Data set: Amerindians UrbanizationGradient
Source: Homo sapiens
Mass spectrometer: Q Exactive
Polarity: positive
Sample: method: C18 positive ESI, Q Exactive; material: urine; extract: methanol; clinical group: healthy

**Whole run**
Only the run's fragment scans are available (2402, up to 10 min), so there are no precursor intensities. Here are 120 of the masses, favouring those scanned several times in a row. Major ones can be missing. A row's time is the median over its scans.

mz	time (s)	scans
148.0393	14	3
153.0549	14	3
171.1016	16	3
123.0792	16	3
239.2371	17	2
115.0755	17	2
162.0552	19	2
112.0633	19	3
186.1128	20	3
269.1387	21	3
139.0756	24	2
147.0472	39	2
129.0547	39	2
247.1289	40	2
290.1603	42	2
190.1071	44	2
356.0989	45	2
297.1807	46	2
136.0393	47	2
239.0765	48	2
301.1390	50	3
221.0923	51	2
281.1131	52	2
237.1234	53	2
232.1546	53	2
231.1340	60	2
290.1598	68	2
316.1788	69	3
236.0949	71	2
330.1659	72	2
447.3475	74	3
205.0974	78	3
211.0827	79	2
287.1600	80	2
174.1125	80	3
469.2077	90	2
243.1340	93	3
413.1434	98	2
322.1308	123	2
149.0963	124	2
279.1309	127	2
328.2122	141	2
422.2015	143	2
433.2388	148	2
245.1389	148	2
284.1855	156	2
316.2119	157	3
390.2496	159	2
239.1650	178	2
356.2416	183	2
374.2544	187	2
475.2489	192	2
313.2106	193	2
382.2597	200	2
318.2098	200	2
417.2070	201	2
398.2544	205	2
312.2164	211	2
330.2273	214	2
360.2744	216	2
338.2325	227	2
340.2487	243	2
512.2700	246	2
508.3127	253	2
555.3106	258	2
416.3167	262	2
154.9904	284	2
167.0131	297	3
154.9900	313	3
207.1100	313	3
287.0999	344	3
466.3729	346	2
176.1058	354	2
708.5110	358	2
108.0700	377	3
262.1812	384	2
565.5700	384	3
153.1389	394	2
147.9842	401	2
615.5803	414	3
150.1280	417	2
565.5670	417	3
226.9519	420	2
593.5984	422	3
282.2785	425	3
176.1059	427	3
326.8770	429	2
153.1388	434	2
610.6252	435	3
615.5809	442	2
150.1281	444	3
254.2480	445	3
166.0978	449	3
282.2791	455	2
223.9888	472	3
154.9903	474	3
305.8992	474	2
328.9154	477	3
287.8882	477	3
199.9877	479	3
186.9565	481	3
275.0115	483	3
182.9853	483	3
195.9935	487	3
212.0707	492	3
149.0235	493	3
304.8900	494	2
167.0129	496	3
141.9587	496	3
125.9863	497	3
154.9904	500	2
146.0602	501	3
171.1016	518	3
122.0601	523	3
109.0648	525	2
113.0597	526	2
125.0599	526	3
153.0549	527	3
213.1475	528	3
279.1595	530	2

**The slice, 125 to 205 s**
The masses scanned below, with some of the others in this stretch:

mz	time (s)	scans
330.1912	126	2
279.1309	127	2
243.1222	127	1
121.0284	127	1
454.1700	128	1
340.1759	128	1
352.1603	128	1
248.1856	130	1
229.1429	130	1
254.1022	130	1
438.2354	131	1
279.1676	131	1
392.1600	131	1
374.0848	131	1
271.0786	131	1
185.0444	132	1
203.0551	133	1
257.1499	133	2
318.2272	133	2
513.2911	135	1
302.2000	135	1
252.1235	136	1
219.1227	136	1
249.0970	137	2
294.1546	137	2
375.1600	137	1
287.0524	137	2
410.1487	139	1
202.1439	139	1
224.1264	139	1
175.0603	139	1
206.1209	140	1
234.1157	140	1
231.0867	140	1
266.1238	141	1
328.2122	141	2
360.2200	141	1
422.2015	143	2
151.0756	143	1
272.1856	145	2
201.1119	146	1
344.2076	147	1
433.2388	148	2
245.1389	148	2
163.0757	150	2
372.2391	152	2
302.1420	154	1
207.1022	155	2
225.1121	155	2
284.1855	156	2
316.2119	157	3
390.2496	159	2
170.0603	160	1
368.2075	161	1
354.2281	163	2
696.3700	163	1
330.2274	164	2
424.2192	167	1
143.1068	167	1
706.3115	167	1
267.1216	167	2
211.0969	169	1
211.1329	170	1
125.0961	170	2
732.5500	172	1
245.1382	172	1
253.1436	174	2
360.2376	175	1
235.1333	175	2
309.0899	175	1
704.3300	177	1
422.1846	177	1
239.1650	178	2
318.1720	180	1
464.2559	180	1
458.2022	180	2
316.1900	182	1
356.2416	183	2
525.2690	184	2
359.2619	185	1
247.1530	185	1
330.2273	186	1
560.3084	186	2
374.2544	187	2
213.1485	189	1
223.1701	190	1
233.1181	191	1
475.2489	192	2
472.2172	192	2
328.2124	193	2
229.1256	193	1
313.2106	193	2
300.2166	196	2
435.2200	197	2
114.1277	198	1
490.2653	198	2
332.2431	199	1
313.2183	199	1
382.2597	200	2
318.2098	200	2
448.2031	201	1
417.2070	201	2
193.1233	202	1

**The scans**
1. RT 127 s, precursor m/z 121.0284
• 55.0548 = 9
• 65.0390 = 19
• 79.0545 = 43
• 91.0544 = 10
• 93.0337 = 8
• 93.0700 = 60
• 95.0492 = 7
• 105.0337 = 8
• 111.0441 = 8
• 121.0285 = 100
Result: Composition C7H5O2+; not identified further.

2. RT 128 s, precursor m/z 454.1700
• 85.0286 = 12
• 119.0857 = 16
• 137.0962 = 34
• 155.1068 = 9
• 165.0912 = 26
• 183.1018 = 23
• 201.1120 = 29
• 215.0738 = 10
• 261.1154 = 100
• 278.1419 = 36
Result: Low-mass fragments fit 155.1068 C9H15O2+, 119.0857 C9H11+, 85.0286 C4H5O2+. Formula: undetermined. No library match.

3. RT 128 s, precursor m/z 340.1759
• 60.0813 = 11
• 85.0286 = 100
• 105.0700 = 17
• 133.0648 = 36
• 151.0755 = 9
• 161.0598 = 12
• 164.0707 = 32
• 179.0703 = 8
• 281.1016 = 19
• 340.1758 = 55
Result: Tentatively the lipid CAR 10:4;O2 (C17H25NO6, [M+H]+).
Fragment ions:
  340.1758 precursor
  281.1016 C14H17O6+ loss of C3H9N
  179.0703 C10H11O3+ loss of C7H15NO3
  164.0707 C9H10NO2+ loss of C8H16O4
  161.0598 C10H9O2+ loss of C7H17NO4
  151.0755 C9H11O2+ loss of C8H15NO4
  133.0648 C9H9O+
  105.0700 C8H9+
  85.0286 C4H5O2+
  60.0813 C3H10N+

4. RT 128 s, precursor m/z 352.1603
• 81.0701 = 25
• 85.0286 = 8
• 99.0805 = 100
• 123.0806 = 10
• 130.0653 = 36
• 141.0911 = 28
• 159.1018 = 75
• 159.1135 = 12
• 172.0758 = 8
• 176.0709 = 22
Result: Composition C14H26NO9+; not identified further.
Fragment ions:
  176.0709 C10H10NO2+
  172.0758 C11H10NO+
  159.1018 C8H15O3+ loss of C6H11NO6
  141.0911 C8H13O2+
  123.0806 C8H11O+
  99.0805 C6H11O+
  85.0286 C4H5O2+
  81.0701 C6H9+

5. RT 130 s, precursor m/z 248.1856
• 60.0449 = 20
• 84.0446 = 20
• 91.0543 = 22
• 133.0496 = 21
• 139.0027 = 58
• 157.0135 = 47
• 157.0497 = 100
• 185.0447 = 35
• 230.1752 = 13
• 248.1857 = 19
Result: Composition C12H26NO4+; not identified further. A better scan would help confirm this. Some main peaks are unassigned, so the spectrum may be mixed.

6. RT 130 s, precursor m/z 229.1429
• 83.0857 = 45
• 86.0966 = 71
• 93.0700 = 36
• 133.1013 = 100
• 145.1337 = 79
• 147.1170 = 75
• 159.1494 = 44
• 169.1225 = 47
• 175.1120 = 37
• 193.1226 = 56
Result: Precursor loses 2 H2O to 193.1226, 3 H2O to 175.1120, C2H4O2 to 169.1225, C6H10O4 to 83.0857. Low-mass fragments fit 159.1494 C8H19N2O+, 93.0700 C7H9+, 86.0966 C5H12N+, 83.0857 C6H11+. Formula: undetermined. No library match.

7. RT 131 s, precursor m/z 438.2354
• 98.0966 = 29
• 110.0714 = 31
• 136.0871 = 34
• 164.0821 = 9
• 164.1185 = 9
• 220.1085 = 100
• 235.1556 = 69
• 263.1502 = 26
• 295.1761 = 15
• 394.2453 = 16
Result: Precursor loses CO2 to 394.2453, C8H13NO5 to 235.1556. Low-mass fragments fit 136.0871 C7H10N3+, 110.0714 C5H8N3+, 98.0966 C6H12N+. Ranked ion formulas (unconfirmed): C20H32N5O6+, score 0.17. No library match.

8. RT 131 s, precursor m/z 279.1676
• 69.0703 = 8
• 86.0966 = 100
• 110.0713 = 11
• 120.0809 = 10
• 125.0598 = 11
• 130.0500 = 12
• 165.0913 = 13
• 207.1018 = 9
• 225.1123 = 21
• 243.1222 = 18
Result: Low-mass fragments fit 130.0500 C5H8NO3+, 86.0966 C5H12N+, 69.0703 C5H9+. Formula: undetermined. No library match.

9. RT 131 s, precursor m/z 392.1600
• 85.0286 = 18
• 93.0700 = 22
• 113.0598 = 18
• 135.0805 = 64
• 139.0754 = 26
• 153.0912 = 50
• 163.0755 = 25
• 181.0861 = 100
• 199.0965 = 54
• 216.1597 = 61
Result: Low-mass fragments fit 93.0700 C7H9+, 85.0286 C4H5O2+. Formula: undetermined. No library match.

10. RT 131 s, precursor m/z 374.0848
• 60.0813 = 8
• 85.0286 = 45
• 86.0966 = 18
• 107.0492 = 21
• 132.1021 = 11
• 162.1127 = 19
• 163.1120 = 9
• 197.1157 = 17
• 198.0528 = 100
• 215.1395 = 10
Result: Likely formula C16H17NO8 ([M+Na]+, ion C16H17NNaO8+). Another ion of the same compound would help confirm this.
Fragment ions:
  198.0528 C10H9NNaO2+ loss of C6H8O6
  163.1120 C11H15O+
  107.0492 C7H7O+
  86.0966 C5H12N+
  85.0286 C4H5O2+
  60.0813 C3H10N+

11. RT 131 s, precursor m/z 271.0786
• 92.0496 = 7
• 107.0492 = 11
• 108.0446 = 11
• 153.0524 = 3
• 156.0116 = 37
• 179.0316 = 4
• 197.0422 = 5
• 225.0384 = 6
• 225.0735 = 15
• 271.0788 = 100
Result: Composition C10H16NaO7+; not identified further. Another ion of the same compound would help confirm this.

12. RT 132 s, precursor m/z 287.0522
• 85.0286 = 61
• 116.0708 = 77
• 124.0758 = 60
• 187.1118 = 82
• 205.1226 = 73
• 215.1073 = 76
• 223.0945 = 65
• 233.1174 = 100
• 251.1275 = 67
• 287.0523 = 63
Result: Low-mass fragments fit 124.0758 C7H10NO+, 116.0708 C5H10NO2+, 85.0286 C4H5O2+. Formula: undetermined. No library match.

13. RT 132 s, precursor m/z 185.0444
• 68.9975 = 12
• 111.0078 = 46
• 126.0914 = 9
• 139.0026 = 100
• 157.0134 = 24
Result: Composition C8H9O5+; not identified further.
Fragment ions:
  157.0134 C6H5O5+ loss of C2H4
  111.0078 C5H3O3+ loss of C3H6O2
  68.9975 C3HO2+ loss of C5H8O3

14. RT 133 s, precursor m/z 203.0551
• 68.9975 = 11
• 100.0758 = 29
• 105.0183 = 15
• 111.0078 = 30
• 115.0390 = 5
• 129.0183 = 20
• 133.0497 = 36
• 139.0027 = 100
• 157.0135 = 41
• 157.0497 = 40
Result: Likely formula C8H10O6 ([M+H]+, ion C8H11O6+).
Fragment ions:
  157.0497 C7H9O4+ loss of CH2O2
  157.0135 C6H5O5+ loss of C2H6O
  133.0497 C5H9O4+ loss of C3H2O2
  129.0183 C5H5O4+ loss of C3H6O2
  115.0390 C5H7O3+ loss of C3H4O3
  111.0078 C5H3O3+ loss of C3H8O3
  105.0183 C3H5O4+ loss of C5H6O2
  68.9975 C3HO2+ loss of C5H10O4
Structure candidates for C8H10O6 [M+H]+, most likely first:
  24% Ethyl aconitate, CCOC(=O)C=C(CC(=O)O)C(=O)O
  5% 3-ethoxycarbonylpent-2-enedioic acid, CCOC(=O)C(=CC(=O)O)CC(=O)O
  5% CCOC(=O)CC(=O)CC(=O)C(=O)O (in silico)
  3% 2-(3-ethoxy-3-oxopropylidene)propanedioic acid, CCOC(=O)CC=C(C(=O)O)C(=O)O
  63% none of these

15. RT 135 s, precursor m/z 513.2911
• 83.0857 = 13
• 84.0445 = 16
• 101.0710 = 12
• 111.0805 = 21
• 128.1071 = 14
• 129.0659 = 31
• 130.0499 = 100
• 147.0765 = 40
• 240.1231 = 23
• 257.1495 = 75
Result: Ion formula probably C24H41N4O8+.
Fragment ions:
  257.1495 C12H21N2O4+
  240.1231 C12H18NO4+
  147.0765 C5H11N2O3+
  130.0499 C5H8NO3+
  129.0659 C5H9N2O2+
  128.1071 C7H14NO+
  111.0805 C7H11O+
  101.0710 C4H9N2O+
  84.0445 C4H6NO+
  83.0857 C6H11+

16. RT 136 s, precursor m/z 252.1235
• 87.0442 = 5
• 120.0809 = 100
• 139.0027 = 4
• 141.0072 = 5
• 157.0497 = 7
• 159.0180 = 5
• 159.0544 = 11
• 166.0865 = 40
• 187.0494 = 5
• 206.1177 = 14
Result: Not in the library, but it fragments like 3-hydroxypentanoyl phenylalanine (CCC(O)CC(=O)NC(Cc1ccccc1)C(=O)O) offset by -14.0157 = -CH2. Ion C13H18NO4+, neutral C13H17NO4. Suggests one CH2 fewer (demethylated form or lower homolog). The formula is firmer than the structure.
Fragment ions:
  206.1177 C12H16NO2+ loss of CH2O2
  166.0865 C9H12NO2+ loss of C4H6O2
  120.0809 C8H10N+ loss of C5H8O4
  87.0442 C4H7O2+ loss of C9H11NO2

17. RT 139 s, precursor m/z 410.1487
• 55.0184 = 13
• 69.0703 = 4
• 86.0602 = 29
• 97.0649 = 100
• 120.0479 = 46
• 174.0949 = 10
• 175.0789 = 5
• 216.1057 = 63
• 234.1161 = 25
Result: Likely formula C16H27NO9S ([M+H]+, ion C16H28NO9S+). Class: Fatty Acyls.
Fragment ions:
  234.1161 C10H20NO3S+ loss of C6H8O6
  216.1057 C10H18NO2S+ loss of C6H10O7
  175.0789 C8H15O2S+
  174.0949 C8H16NOS+
  120.0479 C4H10NOS+
  97.0649 C6H9O+
  86.0602 C4H8NO+
  69.0703 C5H9+
  55.0184 C3H3O+

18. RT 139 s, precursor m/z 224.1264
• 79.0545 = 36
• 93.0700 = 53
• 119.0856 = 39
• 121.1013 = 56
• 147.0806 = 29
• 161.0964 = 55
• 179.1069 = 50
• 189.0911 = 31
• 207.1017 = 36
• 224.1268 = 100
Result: Composition C10H19NNaO3+; not identified further. Another ion of the same compound would help confirm this.
Fragment ions:
  224.1268 precursor
  147.0806 C10H11O+
  121.1013 C9H13+
  119.0856 C9H11+
  93.0700 C7H9+
  79.0545 C6H7+

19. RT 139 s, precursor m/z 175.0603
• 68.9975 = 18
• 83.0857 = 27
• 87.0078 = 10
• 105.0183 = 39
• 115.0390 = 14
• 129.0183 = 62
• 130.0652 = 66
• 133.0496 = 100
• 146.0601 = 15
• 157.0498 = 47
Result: Likely formula C7H10O5 ([M+H]+, ion C7H11O5+).
Fragment ions:
  157.0498 C7H9O4+ loss of H2O
  133.0496 C5H9O4+ loss of C2H2O
  129.0183 C5H5O4+ loss of C2H6O
  115.0390 C5H7O3+ loss of C2H4O2
  105.0183 C3H5O4+ loss of C4H6O
  87.0078 C3H3O3+ loss of C4H8O2
  68.9975 C3HO2+ loss of C4H10O3

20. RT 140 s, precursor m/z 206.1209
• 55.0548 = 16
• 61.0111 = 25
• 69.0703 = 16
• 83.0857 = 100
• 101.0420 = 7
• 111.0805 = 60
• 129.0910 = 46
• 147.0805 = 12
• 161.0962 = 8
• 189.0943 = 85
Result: Ion formula probably C9H20NO2S+.
Fragment ions:
  189.0943 C9H17O2S+ loss of NH3
  129.0910 C7H13O2+ loss of C2H7NS
  111.0805 C7H11O+
  101.0420 C5H9S+ loss of C4H11NO2
  83.0857 C6H11+ loss of C3H9NO2S
  69.0703 C5H9+ loss of C4H11NO2S
  61.0111 C2H5S+ loss of C7H15NO2
  55.0548 C4H7+ loss of C5H13NO2S

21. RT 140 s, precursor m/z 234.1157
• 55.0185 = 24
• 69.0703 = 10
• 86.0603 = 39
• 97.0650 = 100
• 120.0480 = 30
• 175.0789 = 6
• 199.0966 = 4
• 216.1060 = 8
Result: Composition C10H20NO3S+; not identified further. Class: Fatty Acyls.
Fragment ions:
  216.1060 C10H18NO2S+ loss of H2O
  175.0789 C8H15O2S+ loss of C2H5NO
  120.0480 C4H10NOS+ loss of C6H10O2
  97.0650 C6H9O+ loss of C4H11NO2S
  86.0603 C4H8NO+ loss of C6H12O2S
  69.0703 C5H9+ loss of C5H11NO3S
  55.0185 C3H3O+ loss of C7H17NO2S

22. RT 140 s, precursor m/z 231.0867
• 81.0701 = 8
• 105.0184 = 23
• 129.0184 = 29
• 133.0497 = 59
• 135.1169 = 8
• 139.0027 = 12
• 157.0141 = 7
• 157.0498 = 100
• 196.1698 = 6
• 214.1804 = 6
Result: Likely formula C10H14O6 ([M+H]+, ion C10H15O6+).
Fragment ions:
  157.0498 C7H9O4+ loss of C3H6O2
  157.0141 C6H5O5+ loss of C4H10O
  133.0497 C5H9O4+ loss of C5H6O2
  129.0184 C5H5O4+ loss of C5H10O2
  105.0184 C3H5O4+ loss of C7H10O2
  81.0701 C6H9+ loss of C4H6O6
Structure candidates, most likely first:
  7% 5-ethoxy-3-ethoxycarbonyl-3-hydroxy-5-oxopentanoic acid, CCOC(=O)CC(O)(CC(=O)O)C(=O)OCC as [M+H-H2O]+
  6% CCOC(=O)CC(=O)CC(=O)C(=O)OCC as [M+H]+ (in silico)
  5% CCOC(=O)CC(O)(CC(=O)OCC)C(=O)O as [M+H-H2O]+
  82% none of these

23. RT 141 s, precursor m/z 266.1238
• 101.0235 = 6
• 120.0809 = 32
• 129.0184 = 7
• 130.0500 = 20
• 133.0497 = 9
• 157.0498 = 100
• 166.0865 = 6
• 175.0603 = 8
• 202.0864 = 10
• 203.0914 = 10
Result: Composition C10H20NO7+; not identified further. Another ion of the same compound would help confirm this.
Fragment ions:
  203.0914 C9H15O5+ loss of CH5NO2
  175.0603 C7H11O5+ loss of C3H9NO2
  166.0865 C9H12NO2+
  157.0498 C7H9O4+
  133.0497 C5H9O4+ loss of C5H11NO3
  129.0184 C5H5O4+
  101.0235 C4H5O3+ loss of C6H15NO4

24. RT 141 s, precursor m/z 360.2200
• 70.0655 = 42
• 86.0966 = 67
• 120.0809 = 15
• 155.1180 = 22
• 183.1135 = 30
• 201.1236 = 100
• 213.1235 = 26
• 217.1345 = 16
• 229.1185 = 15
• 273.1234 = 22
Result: Low-mass fragments fit 155.1180 C8H15N2O+, 120.0809 C8H10N+, 86.0966 C5H12N+, 70.0655 C4H8N+. Formula: undetermined. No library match.

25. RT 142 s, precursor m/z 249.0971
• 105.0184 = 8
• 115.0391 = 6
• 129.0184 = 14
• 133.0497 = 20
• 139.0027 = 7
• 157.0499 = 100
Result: Likely formula C10H16O7 ([M+H]+, ion C10H17O7+).
Fragment ions:
  157.0499 C7H9O4+ loss of C3H8O3
  133.0497 C5H9O4+ loss of C5H8O3
  129.0184 C5H5O4+ loss of C5H12O3
  115.0391 C5H7O3+ loss of C5H10O4
  105.0184 C3H5O4+ loss of C7H12O3

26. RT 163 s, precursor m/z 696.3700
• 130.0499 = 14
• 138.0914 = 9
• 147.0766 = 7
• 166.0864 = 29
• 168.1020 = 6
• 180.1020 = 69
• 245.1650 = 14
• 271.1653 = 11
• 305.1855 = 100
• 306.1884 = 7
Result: Low-mass fragments fit 147.0766 C5H11N2O3+, 130.0499 C5H8NO3+. Formula: undetermined. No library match.

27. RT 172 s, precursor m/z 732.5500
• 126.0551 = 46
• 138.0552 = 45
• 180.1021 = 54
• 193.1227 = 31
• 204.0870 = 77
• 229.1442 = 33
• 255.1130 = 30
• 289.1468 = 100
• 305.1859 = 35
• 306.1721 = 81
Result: Low-mass fragments fit 138.0552 C7H8NO2+, 126.0551 C6H8NO2+. Formula: undetermined. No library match.

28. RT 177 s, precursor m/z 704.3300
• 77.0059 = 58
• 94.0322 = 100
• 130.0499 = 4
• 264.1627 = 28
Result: Ranked ion formulas (unconfirmed): C33H54NO13S+, score 0.49. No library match.

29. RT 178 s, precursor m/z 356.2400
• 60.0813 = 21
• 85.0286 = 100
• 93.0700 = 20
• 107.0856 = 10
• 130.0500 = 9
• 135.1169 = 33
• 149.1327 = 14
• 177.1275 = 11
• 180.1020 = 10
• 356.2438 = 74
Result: Low-mass fragments fit 149.1327 C11H17+, 135.1169 C10H15+, 130.0500 C5H8NO3+, 107.0856 C8H11+, 93.0700 C7H9+, 85.0286 C4H5O2+, 60.0813 C3H10N+. Formula: undetermined. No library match.

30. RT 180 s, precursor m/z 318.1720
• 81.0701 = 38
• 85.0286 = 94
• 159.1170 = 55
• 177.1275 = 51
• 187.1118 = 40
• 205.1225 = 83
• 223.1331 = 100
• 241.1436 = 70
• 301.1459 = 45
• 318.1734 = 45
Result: Ion formula probably C18H24NO4+. A better scan would help confirm this.
Fragment ions:
  318.1734 precursor
  241.1436 C13H21O4+ loss of C5H3N
  223.1331 C13H19O3+ loss of C5H5NO
  205.1225 C13H17O2+ loss of C5H7NO2
  187.1118 C13H15O+ loss of C5H9NO3
  177.1275 C12H17O+ loss of C6H7NO3
  159.1170 C12H15+ loss of C6H9NO4
  85.0286 C4H5O2+
  81.0701 C6H9+

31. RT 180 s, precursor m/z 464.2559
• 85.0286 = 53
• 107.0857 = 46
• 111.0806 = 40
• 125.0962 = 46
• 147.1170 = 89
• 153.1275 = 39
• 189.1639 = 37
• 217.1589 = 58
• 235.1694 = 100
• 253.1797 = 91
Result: Ion formula probably C27H34N3O4+. A better scan would help confirm this.
Fragment ions:
  253.1797 C15H25O3+
  235.1694 C15H23O2+
  217.1589 C15H21O+
  189.1639 C14H21+
  153.1275 C10H17O+
  147.1170 C11H15+
  125.0962 C8H13O+
  111.0806 C7H11O+
  107.0857 C8H11+
  85.0286 C4H5O2+

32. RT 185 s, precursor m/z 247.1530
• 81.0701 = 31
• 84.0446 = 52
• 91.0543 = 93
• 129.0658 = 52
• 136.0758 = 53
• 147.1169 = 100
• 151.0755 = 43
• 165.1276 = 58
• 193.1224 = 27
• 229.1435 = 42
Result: Ion formula probably C12H23O5+.
Fragment ions:
  229.1435 C12H21O4+ loss of H2O
  193.1224 C12H17O2+ loss of 3 H2O
  165.1276 C11H17O+
  151.0755 C9H11O2+
  147.1169 C11H15+
  91.0543 C7H7+
  81.0701 C6H9+ loss of C6H14O5
Structure candidates for C12H22O5 [M+H]+, most likely first:
  48% 3-hydroxydodecanedioic acid, O=C(O)CCCCCCCCC(O)CC(=O)O
  3% 5-hydroxydodecanedioic acid, O=C(O)CCCCCCC(O)CCCC(=O)O
  49% none of these

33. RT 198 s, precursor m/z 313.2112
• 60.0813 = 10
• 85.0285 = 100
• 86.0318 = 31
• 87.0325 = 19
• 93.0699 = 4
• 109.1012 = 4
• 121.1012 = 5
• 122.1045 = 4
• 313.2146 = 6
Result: Low-mass fragments fit 121.1012 C9H13+, 85.0285 C4H5O2+, 60.0813 C3H10N+. Formula: undetermined. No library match.

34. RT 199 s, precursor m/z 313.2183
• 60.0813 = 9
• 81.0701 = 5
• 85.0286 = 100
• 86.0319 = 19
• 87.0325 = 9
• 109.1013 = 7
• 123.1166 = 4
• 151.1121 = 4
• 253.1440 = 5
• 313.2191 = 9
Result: Low-mass fragments fit 109.1013 C8H13+, 85.0286 C4H5O2+, 60.0813 C3H10N+. Formula: undetermined. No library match.

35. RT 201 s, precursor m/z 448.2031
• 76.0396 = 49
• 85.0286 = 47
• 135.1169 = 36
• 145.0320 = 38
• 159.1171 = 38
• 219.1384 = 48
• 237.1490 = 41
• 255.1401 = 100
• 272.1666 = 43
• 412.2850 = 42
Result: Low-mass fragments fit 159.1171 C12H15+, 135.1169 C10H15+, 85.0286 C4H5O2+, 76.0396 C2H6NO2+. Formula: undetermined. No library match.

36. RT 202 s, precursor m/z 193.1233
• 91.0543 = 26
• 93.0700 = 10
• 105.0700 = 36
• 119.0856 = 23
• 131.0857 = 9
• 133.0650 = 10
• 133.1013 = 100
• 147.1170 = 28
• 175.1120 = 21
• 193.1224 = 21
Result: [M+H-H2O]+ of C12H18O3; probably Jasmonic acid, CCC=CCC1C(=O)CCC1CC(=O)O or a near isomer.
Fragment ions:
  193.1224 precursor
  175.1120 C12H15O+ loss of H2O
  147.1170 C11H15+ loss of CH2O2
  133.1013 C10H13+ loss of C2H4O2
  133.0650 C9H9O+ loss of C3H8O
  131.0857 C10H11+ loss of C2H6O2
  119.0856 C9H11+ loss of C3H6O2
  105.0700 C8H9+ loss of C4H8O2
  93.0700 C7H9+ loss of C5H8O2
  91.0543 C7H7+ loss of C5H10O2
Structure candidates for C12H18O3 [M+H-H2O]+, most likely first:
  46% Jasmonic acid, CCC=CCC1C(=O)CCC1CC(=O)O
  54% none of these

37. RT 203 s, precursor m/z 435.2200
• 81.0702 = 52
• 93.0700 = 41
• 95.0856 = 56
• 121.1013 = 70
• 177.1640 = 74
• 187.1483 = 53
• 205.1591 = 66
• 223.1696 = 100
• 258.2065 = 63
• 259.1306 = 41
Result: Low-mass fragments fit 121.1013 C9H13+, 95.0856 C7H11+, 93.0700 C7H9+, 81.0702 C6H9+. Formula: undetermined. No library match.

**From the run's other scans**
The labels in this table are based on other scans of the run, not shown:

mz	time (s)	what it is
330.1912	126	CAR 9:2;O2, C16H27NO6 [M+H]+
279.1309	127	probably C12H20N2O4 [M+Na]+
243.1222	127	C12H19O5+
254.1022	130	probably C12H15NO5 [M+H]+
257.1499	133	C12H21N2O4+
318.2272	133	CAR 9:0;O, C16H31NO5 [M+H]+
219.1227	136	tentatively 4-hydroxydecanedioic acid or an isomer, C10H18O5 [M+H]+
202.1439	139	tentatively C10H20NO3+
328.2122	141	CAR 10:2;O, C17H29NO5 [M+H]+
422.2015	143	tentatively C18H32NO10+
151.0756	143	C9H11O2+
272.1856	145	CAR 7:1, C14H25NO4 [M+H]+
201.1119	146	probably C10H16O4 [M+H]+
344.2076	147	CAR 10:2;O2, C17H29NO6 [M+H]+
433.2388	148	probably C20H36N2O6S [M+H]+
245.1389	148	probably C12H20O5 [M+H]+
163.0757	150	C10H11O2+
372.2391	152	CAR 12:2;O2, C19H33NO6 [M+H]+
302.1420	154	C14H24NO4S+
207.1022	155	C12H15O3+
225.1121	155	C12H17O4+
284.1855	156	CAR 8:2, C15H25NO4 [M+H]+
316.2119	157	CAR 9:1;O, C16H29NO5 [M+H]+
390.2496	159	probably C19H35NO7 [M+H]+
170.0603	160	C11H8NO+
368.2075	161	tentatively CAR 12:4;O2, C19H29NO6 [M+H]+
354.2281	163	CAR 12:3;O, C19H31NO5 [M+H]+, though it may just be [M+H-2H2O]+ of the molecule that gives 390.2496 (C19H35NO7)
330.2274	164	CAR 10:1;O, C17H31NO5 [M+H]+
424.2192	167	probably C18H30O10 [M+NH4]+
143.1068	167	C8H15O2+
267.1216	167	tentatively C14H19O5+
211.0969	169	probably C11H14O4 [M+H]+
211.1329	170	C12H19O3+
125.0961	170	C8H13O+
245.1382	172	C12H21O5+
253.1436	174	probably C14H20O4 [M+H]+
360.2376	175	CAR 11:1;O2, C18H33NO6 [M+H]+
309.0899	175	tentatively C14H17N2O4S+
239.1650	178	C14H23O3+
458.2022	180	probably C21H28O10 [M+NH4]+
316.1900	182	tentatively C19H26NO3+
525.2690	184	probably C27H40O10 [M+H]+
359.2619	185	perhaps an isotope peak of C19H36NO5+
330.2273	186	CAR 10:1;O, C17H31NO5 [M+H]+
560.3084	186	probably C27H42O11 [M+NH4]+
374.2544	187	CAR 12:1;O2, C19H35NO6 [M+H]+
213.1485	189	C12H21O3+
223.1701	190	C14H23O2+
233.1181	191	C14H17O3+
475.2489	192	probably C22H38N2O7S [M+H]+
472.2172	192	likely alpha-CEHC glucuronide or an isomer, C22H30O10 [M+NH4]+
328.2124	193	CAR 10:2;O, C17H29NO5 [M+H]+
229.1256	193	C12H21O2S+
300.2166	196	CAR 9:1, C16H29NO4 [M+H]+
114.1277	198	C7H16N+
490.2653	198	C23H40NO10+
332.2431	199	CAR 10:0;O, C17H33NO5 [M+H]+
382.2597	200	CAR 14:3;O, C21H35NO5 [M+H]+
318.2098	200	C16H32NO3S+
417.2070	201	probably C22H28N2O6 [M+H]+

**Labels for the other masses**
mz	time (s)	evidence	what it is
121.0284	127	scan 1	probably C7H5O2+
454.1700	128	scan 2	not assigned
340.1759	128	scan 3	tentatively CAR 10:4;O2, C17H25NO6 [M+H]+
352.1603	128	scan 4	C14H26NO9+
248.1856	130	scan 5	probably C12H26NO4+ (the spectrum may be mixed)
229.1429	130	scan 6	not assigned
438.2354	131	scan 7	not assigned
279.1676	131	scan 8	not assigned
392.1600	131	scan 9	not assigned
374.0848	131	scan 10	probably C16H17NO8 [M+Na]+
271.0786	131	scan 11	probably C10H16NaO7+
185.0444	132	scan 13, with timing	probably [M+H-H2O]+ of the molecule that gives 203.0551 (C8H10O6)
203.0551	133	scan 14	probably C8H10O6 [M+H]+
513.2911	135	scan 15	tentatively C24H41N4O8+
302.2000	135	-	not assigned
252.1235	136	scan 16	C13H18NO4+
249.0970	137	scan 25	probably C10H16O7 [M+H]+
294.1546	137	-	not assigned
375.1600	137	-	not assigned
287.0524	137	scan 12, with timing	probably [M+K]+ of the molecule that gives 249.0970 (C10H16O7)
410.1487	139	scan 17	probably C16H27NO9S [M+H]+
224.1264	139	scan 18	probably C10H19NNaO3+
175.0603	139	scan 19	probably C7H10O5 [M+H]+
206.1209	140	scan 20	tentatively C9H20NO2S+
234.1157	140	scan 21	C10H20NO3S+
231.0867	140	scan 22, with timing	probably [M+H-H2O]+ of the molecule that gives 249.0970 (C10H16O7)
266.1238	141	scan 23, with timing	probably [M+NH4]+ of the molecule that gives 249.0970 (C10H16O7)
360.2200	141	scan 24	not assigned
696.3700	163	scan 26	not assigned
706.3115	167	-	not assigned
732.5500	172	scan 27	not assigned
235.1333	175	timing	probably [M+H-H2O]+ of the molecule that gives 253.1436 (C14H20O4)
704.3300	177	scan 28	not assigned
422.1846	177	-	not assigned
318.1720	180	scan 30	tentatively C18H24NO4+
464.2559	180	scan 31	tentatively C27H34N3O4+
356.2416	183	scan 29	not assigned
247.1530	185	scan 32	tentatively C12H23O5+
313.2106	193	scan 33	not assigned
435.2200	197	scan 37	not assigned
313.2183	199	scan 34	not assigned
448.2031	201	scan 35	not assigned
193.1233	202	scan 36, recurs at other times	likely Jasmonic acid or an isomer, C12H18O3 [M+H-H2O]+ (perhaps background, or a peak's tail)

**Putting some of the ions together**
- At 133 s, 2 masses probably come from one molecule, C8H10O6: 203.0551 [M+H]+ and 185.0444 [M+H-H2O]+.
- At 137 s, 4 masses probably come from one molecule, C10H16O7: 249.0970 [M+H]+, 266.1238 [M+NH4]+, 287.0524 [M+K]+ and 231.0867 [M+H-H2O]+.
- At 174 s, 2 masses probably come from one molecule, C14H20O4: 253.1436 [M+H]+ and 235.1333 [M+H-H2O]+.